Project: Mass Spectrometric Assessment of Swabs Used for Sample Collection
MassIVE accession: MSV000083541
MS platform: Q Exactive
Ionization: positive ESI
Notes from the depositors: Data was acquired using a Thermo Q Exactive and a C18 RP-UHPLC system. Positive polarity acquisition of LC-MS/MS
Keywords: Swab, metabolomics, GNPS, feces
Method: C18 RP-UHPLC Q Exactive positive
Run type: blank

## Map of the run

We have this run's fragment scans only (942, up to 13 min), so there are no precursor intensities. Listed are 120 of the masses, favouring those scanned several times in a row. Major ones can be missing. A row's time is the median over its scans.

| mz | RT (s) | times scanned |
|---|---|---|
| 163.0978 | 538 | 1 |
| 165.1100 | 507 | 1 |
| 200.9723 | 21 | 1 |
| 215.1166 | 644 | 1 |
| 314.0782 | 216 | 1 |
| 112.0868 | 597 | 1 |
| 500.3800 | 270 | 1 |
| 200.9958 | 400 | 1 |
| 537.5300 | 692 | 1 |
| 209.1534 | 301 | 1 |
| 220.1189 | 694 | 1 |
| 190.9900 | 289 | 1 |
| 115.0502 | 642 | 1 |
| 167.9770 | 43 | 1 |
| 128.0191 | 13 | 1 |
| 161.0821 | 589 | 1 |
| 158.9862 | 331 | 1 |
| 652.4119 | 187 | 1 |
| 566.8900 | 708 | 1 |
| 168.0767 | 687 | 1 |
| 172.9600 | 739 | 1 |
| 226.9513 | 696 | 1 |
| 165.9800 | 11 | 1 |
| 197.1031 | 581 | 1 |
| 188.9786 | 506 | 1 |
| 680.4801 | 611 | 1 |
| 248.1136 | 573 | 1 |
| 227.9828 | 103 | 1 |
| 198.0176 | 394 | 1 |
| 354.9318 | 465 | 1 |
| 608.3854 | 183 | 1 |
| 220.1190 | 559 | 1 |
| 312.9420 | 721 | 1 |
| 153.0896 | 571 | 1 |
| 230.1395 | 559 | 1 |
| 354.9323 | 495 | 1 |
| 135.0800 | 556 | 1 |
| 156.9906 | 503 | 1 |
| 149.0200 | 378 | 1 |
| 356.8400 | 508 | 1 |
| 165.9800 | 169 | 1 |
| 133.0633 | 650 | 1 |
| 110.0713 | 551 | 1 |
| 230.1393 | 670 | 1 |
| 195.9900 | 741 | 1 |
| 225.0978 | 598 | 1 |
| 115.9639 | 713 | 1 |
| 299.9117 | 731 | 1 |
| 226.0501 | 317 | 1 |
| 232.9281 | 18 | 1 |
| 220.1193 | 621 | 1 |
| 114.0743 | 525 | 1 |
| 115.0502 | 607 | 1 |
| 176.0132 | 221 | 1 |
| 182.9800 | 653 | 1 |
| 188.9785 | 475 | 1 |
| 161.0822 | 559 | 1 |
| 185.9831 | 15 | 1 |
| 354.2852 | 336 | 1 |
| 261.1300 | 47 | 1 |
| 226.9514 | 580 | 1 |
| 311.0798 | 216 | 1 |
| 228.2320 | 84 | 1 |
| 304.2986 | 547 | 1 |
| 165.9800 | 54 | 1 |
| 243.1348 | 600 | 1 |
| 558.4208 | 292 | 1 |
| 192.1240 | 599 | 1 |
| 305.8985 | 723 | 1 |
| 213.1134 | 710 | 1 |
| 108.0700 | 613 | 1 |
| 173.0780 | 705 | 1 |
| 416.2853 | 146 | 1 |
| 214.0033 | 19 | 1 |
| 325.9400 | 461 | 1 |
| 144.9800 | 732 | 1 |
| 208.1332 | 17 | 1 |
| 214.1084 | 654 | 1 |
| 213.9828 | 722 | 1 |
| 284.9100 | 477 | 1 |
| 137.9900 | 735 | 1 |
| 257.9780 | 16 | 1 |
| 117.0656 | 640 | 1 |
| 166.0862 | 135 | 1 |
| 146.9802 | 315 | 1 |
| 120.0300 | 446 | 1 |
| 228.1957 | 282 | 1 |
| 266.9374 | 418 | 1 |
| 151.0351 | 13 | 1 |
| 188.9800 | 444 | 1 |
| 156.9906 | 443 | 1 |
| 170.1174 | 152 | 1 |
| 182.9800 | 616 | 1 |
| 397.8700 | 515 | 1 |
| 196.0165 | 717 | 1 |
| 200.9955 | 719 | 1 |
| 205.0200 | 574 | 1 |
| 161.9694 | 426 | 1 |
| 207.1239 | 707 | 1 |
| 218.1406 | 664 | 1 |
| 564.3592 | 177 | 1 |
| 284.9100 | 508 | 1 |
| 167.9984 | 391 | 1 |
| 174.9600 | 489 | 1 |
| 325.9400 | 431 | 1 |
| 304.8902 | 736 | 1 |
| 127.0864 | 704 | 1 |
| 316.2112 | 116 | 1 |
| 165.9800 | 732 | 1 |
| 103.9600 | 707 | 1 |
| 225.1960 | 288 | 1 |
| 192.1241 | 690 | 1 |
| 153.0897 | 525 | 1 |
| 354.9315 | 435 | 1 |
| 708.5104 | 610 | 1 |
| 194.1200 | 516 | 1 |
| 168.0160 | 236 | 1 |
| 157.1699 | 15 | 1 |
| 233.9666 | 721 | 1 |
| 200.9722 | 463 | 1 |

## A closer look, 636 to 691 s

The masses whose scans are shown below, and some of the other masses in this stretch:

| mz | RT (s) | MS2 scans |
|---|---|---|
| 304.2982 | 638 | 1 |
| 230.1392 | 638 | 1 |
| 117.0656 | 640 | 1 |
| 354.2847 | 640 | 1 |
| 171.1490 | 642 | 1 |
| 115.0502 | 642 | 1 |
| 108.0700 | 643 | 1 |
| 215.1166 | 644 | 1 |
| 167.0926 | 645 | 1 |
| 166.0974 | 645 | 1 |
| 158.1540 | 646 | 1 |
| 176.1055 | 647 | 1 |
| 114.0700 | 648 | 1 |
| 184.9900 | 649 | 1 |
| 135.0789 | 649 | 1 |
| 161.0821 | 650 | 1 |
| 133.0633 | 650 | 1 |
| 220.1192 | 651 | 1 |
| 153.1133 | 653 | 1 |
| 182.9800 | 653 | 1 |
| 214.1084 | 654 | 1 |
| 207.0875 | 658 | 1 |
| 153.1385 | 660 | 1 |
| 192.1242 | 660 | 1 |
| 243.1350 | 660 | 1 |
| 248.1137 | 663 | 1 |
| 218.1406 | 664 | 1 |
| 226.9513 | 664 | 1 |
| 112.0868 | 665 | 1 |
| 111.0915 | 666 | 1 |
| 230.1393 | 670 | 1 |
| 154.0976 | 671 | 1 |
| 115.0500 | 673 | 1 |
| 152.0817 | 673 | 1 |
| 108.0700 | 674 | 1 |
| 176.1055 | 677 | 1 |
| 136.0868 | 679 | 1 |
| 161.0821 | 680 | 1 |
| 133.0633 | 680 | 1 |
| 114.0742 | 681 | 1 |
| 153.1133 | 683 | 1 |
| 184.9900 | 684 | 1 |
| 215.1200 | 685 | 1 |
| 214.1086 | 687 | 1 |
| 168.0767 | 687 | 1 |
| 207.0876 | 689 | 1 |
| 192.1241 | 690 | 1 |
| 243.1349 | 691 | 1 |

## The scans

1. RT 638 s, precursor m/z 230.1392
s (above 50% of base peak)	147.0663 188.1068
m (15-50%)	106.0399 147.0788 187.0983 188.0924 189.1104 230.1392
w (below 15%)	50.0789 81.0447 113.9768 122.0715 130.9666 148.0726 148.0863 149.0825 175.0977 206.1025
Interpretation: Ion formula probably C12H16N5+. Another ion of the same compound would help confirm this.
Peak formulas, by exact mass: 81.0447 = C4H5N2+ (loss of C8H11N3); 106.0399 = C5H4N3+ (loss of C7H12N2); 122.0715 = C6H8N3+ (loss of C6H8N2); 147.0663 = C7H7N4+ (loss of C5H9N); 147.0788 = C8H9N3+•; 148.0863 = C8H10N3+ (loss of C4H6N2); 175.0977 = C9H11N4+ (loss of C3H5N); 187.0983 = C10H11N4+ (loss of C2H5N); 188.0924 = C9H10N5+ (loss of C3H6); 188.1068 = C10H12N4+•; 230.1392 = precursor

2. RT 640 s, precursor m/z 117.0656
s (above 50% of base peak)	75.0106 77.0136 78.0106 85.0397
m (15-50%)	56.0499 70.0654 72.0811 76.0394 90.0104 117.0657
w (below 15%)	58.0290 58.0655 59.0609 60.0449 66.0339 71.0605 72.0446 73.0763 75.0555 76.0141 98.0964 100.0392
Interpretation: Ion formula C4H9N2O2+; adduct and structure open.

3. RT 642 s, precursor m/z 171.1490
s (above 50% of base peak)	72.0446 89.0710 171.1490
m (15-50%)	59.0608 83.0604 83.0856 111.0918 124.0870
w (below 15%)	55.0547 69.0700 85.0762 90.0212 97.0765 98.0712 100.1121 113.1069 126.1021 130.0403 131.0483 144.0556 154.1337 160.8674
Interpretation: C9H19N2O+; most likely C9H18N2O as [M+H]+. No structure assigned.
Peak formulas, by exact mass: 55.0547 = C4H7+ (loss of C5H12N2O); 59.0608 = C2H7N2+ (loss of C7H12O); 69.0700 = C5H9+ (loss of C4H10N2O); 72.0446 = C3H6NO+ (loss of C6H13N); 83.0604 = C4H7N2+ (loss of C5H12O); 83.0856 = C6H11+ (loss of C3H8N2O); 85.0762 = C4H9N2+ (loss of C5H10O); 89.0710 = C3H9N2O+ (loss of C6H10); 97.0765 = C5H9N2+ (loss of C4H10O); 100.1121 = C6H14N+ (loss of C3H5NO); 111.0918 = C6H11N2+ (loss of C3H8O); 113.1069 = C6H13N2+ (loss of C3H6O); 171.1490 = precursor
Possible structures for C9H18N2O [M+H]+ (probability): 3-Cyclohexyl-1,1-dimethylurea, CN(C)C(=O)NC1CCCCC1 (0.15); none of these (0.85)

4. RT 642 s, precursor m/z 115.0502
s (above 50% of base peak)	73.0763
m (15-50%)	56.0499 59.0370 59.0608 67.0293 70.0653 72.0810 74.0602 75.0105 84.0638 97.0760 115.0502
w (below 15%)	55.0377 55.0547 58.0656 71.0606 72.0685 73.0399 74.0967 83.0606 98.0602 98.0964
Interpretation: Ion formula probably C4H7N2O2+. The call may need more than this one scan. Some main peaks are unassigned, so the spectrum may be mixed.

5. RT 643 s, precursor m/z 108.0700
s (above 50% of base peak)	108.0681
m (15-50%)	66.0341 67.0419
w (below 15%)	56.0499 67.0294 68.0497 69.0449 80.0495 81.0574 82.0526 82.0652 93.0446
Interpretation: No formula scored well. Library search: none.

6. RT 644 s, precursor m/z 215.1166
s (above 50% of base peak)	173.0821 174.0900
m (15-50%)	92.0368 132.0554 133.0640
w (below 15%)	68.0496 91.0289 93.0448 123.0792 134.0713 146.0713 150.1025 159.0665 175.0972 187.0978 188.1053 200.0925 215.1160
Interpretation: No formula scored well. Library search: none.

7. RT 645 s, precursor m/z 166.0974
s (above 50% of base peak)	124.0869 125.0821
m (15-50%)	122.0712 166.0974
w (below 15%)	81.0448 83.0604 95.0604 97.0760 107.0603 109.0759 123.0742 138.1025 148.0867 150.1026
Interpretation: C8H12N3O+; most likely C8H11N3O as [M+H]+. No structure assigned.
Peak formulas, by exact mass: 83.0604 = C4H7N2+ (loss of C4H5NO); 107.0603 = C6H7N2+ (loss of C2H5NO); 122.0712 = C6H8N3+ (loss of C2H4O); 124.0869 = C6H10N3+ (loss of C2H2O); 148.0867 = C8H10N3+ (loss of H2O); 166.0974 = precursor
Possible structures for C8H11N3O [M+H]+ (probability): N-[(2-methylpyrimidin-4-yl)methyl]acetamide, CC(=O)NCc1ccnc(C)n1 (0.05); CC(=O)Cc1cnc(C)nc1N (in silico) (0.05); Cc1ncc(CCC=O)c(N)n1 (in silico) (0.03); none of these (0.87)

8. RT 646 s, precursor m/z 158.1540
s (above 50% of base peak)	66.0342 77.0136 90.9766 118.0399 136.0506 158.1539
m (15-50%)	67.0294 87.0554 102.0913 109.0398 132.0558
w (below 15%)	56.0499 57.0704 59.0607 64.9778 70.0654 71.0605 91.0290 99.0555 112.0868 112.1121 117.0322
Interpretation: C9H20NO+; most likely C9H19NO as [M+H]+. No structure assigned. Some main peaks are unassigned, so the spectrum may be mixed.

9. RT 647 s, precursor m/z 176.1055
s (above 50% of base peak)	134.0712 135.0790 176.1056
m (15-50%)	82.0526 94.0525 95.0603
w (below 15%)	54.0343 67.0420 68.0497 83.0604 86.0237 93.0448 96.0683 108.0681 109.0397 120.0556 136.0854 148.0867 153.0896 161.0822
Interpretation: No formula scored well. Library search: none.

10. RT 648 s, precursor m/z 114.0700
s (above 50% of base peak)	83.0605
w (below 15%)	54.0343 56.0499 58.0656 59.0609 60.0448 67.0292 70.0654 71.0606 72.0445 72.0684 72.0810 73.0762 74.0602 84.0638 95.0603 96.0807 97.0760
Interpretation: No formula scored well. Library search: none.

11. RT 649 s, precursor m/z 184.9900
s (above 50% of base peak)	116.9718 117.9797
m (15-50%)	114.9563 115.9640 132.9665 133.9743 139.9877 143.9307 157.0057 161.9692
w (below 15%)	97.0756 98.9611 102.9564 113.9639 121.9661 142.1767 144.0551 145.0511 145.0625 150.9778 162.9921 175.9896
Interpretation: Likely inorganic or metal-containing ion.

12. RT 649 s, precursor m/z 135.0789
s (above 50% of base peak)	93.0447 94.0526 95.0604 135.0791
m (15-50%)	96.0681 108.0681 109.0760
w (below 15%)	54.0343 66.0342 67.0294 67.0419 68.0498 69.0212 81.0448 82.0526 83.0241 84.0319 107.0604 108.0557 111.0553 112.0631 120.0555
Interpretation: Mass differences fit HCN to 108.0681. No formula scored well. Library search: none.

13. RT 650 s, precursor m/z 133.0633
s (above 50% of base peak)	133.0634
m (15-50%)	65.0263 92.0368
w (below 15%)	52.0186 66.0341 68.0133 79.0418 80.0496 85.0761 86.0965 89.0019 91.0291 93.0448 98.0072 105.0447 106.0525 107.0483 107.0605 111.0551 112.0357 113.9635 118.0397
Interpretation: Mass differences fit HCN to 106.0525. No formula scored well. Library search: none.

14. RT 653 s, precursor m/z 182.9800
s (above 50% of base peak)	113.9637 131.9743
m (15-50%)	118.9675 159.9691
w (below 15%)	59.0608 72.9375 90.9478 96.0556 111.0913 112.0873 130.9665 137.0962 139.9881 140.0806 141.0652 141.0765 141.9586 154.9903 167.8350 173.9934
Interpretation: Likely inorganic or metal-containing ion.

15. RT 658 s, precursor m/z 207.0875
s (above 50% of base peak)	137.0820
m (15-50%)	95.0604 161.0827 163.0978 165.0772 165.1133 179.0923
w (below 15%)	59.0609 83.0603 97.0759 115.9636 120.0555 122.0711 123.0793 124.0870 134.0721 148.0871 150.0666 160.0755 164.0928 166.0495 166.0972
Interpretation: Ion formula probably C9H11N4O2+.
Peak formulas, by exact mass: 83.0603 = C4H7N2+ (loss of C5H4N2O2); 95.0604 = C5H7N2+ (loss of C4H4N2O2); 122.0711 = C6H8N3+ (loss of C3H3NO2); 124.0870 = C6H10N3+ (loss of C3HNO2); 137.0820 = C6H9N4+ (loss of C3H2O2); 148.0871 = C8H10N3+ (loss of CHNO2); 150.0666 = C7H8N3O+ (loss of C2H3NO); 161.0827 = C8H9N4+ (loss of CH2O2); 163.0978 = C8H11N4+ (loss of CO2); 165.0772 = C7H9N4O+ (loss of C2H2O); 179.0923 = C8H11N4O+ (loss of CO)

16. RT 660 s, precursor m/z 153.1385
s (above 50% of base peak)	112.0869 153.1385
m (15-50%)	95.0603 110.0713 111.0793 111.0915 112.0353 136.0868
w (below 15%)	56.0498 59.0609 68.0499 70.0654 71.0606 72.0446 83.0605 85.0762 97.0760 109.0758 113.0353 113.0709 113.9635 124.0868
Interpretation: Ion formula C9H17N2+; adduct and structure open. Some main peaks are unassigned, so the spectrum may be mixed.

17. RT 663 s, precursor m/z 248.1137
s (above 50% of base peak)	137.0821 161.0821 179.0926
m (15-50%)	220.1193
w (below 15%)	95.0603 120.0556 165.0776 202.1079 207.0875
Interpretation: Ion formula probably C11H14N5O2+.
Peak formulas, by exact mass: 95.0603 = C5H7N2+ (loss of C6H7N3O2); 120.0556 = C6H6N3+ (loss of C5H8N2O2); 137.0821 = C6H9N4+ (loss of C5H5NO2); 161.0821 = C8H9N4+ (loss of C3H5NO2); 165.0776 = C7H9N4O+ (loss of C4H5NO); 179.0926 = C8H11N4O+ (loss of C3H3NO); 202.1079 = C10H12N5+ (loss of CH2O2); 207.0875 = C9H11N4O2+ (loss of C2H3N); 220.1193 = C10H14N5O+ (loss of CO)

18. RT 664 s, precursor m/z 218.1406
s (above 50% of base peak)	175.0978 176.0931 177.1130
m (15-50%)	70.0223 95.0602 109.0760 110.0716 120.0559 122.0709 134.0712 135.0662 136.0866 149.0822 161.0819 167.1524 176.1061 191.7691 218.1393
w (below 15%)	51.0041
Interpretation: Mass differences fit C3H6 to 176.0931. No formula scored well. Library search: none.

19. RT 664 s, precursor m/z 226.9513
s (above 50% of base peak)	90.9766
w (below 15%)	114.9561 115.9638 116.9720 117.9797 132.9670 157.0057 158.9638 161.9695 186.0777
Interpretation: Likely salt cluster ion.

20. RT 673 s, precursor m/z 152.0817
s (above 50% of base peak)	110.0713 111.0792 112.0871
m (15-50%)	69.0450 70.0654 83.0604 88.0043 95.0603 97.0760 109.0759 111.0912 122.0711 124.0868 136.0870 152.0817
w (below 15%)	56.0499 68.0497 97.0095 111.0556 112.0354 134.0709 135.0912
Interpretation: C7H10N3O+; most likely C7H9N3O as [M+H]+. No structure assigned.
Peak formulas, by exact mass: 56.0499 = C3H6N+ (loss of C4H4N2O); 68.0497 = C4H6N+ (loss of C3H4N2O); 69.0450 = C3H5N2+ (loss of C4H5NO); 70.0654 = C4H8N+ (loss of C3H2N2O); 83.0604 = C4H7N2+ (loss of C3H3NO); 95.0603 = C5H7N2+ (loss of C2H3NO); 97.0760 = C5H9N2+ (loss of C2HNO); 109.0759 = C6H9N2+ (loss of HNCO); 110.0713 = C5H8N3+ (loss of C2H2O); 111.0556 = C5H7N2O+ (loss of C2H3N); 122.0711 = C6H8N3+ (loss of CH2O); 124.0868 = C6H10N3+ (loss of CO); 134.0709 = C7H8N3+ (loss of H2O); 152.0817 = precursor

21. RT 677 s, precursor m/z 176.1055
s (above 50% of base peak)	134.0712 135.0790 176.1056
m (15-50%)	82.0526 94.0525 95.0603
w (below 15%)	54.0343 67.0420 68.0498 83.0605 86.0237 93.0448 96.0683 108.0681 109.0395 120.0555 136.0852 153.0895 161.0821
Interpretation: No formula scored well. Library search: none.

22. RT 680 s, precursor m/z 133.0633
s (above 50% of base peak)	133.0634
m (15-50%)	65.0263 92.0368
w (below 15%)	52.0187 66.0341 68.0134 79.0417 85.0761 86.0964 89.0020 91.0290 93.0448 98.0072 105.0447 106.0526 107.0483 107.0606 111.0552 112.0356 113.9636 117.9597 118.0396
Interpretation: Mass differences fit HCN to 106.0526. No formula scored well. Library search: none.

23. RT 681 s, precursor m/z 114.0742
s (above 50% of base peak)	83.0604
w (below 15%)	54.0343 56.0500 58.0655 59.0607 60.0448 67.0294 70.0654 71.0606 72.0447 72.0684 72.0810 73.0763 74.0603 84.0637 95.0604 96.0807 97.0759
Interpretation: No formula scored well. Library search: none.

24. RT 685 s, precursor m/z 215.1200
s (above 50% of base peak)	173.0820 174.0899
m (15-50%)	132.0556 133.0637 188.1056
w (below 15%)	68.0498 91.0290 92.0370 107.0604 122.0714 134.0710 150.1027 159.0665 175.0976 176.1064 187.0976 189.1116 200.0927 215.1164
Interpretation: No formula scored well. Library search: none.

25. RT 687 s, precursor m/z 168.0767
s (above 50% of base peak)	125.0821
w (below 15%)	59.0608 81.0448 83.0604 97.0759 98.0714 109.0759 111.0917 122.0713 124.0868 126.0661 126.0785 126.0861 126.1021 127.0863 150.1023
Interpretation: Ion formula probably C7H10N3O2+. Some main peaks are unassigned, so the spectrum may be mixed.

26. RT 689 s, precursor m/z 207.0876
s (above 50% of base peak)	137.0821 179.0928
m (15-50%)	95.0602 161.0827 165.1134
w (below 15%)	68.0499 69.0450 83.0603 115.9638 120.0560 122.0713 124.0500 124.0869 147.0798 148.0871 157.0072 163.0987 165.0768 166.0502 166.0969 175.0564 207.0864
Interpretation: Ion formula probably C9H11N4O2+. The call may need more than this one scan.
Peak formulas, by exact mass: 68.0499 = C4H6N+ (loss of C5H5N3O2); 83.0603 = C4H7N2+ (loss of C5H4N2O2); 95.0602 = C5H7N2+ (loss of C4H4N2O2); 120.0560 = C6H6N3+ (loss of C3H5NO2); 122.0713 = C6H8N3+ (loss of C3H3NO2); 124.0500 = C5H6N3O+ (loss of C4H5NO); 124.0869 = C6H10N3+ (loss of C3HNO2); 137.0821 = C6H9N4+ (loss of C3H2O2); 148.0871 = C8H10N3+ (loss of CHNO2); 161.0827 = C8H9N4+ (loss of CH2O2); 165.0768 = C7H9N4O+ (loss of C2H2O); 179.0928 = C8H11N4O+ (loss of CO); 207.0864 = precursor

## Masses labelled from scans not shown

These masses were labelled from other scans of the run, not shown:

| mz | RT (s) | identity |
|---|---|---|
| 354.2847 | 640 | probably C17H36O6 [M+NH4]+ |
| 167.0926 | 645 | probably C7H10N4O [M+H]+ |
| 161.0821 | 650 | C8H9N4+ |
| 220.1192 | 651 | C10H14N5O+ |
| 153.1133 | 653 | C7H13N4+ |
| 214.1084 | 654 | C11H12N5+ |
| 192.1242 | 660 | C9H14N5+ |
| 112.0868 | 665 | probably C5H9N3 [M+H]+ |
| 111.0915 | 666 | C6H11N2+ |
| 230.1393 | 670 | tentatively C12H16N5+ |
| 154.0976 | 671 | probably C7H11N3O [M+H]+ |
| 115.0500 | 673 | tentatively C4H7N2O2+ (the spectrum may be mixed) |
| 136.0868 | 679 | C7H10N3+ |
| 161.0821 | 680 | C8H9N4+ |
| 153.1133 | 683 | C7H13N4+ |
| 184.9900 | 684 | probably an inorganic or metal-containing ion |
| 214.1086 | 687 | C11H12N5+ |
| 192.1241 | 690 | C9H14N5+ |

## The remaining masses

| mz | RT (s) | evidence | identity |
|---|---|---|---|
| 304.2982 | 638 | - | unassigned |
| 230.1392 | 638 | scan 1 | tentatively C12H16N5+ |
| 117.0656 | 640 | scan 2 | probably C4H9N2O2+ |
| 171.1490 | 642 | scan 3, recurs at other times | probably C9H18N2O [M+H]+ (perhaps background, or a peak's tail) |
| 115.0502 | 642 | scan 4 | tentatively C4H7N2O2+ (the spectrum may be mixed) |
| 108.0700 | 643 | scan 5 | unassigned |
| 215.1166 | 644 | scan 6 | unassigned |
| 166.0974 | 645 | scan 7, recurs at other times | probably C8H11N3O [M+H]+ (perhaps background, or a peak's tail) |
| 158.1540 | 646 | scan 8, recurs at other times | probably C9H19NO [M+H]+ (the spectrum may be mixed) (perhaps background, or a peak's tail) |
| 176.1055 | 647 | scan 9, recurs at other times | unassigned (perhaps background, or a peak's tail) |
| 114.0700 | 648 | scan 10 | unassigned |
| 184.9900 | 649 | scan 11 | probably an inorganic or metal-containing ion |
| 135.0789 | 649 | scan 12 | unassigned |
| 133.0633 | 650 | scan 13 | unassigned |
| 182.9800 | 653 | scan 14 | probably an inorganic or metal-containing ion |
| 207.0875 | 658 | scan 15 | tentatively C9H11N4O2+ |
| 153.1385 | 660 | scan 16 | probably C9H17N2+ (the spectrum may be mixed) |
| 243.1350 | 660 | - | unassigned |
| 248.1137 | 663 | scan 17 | tentatively C11H14N5O2+ |
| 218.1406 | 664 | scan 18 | unassigned |
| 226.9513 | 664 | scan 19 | probably a salt cluster ion |
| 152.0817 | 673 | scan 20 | probably C7H9N3O [M+H]+ |
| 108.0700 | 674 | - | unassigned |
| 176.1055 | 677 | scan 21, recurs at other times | unassigned (perhaps background, or a peak's tail) |
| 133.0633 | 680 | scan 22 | unassigned |
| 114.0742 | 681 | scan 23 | unassigned |
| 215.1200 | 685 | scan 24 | unassigned |
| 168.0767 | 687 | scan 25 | tentatively C7H10N3O2+ (the spectrum may be mixed) |
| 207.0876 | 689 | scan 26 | tentatively C9H11N4O2+ |
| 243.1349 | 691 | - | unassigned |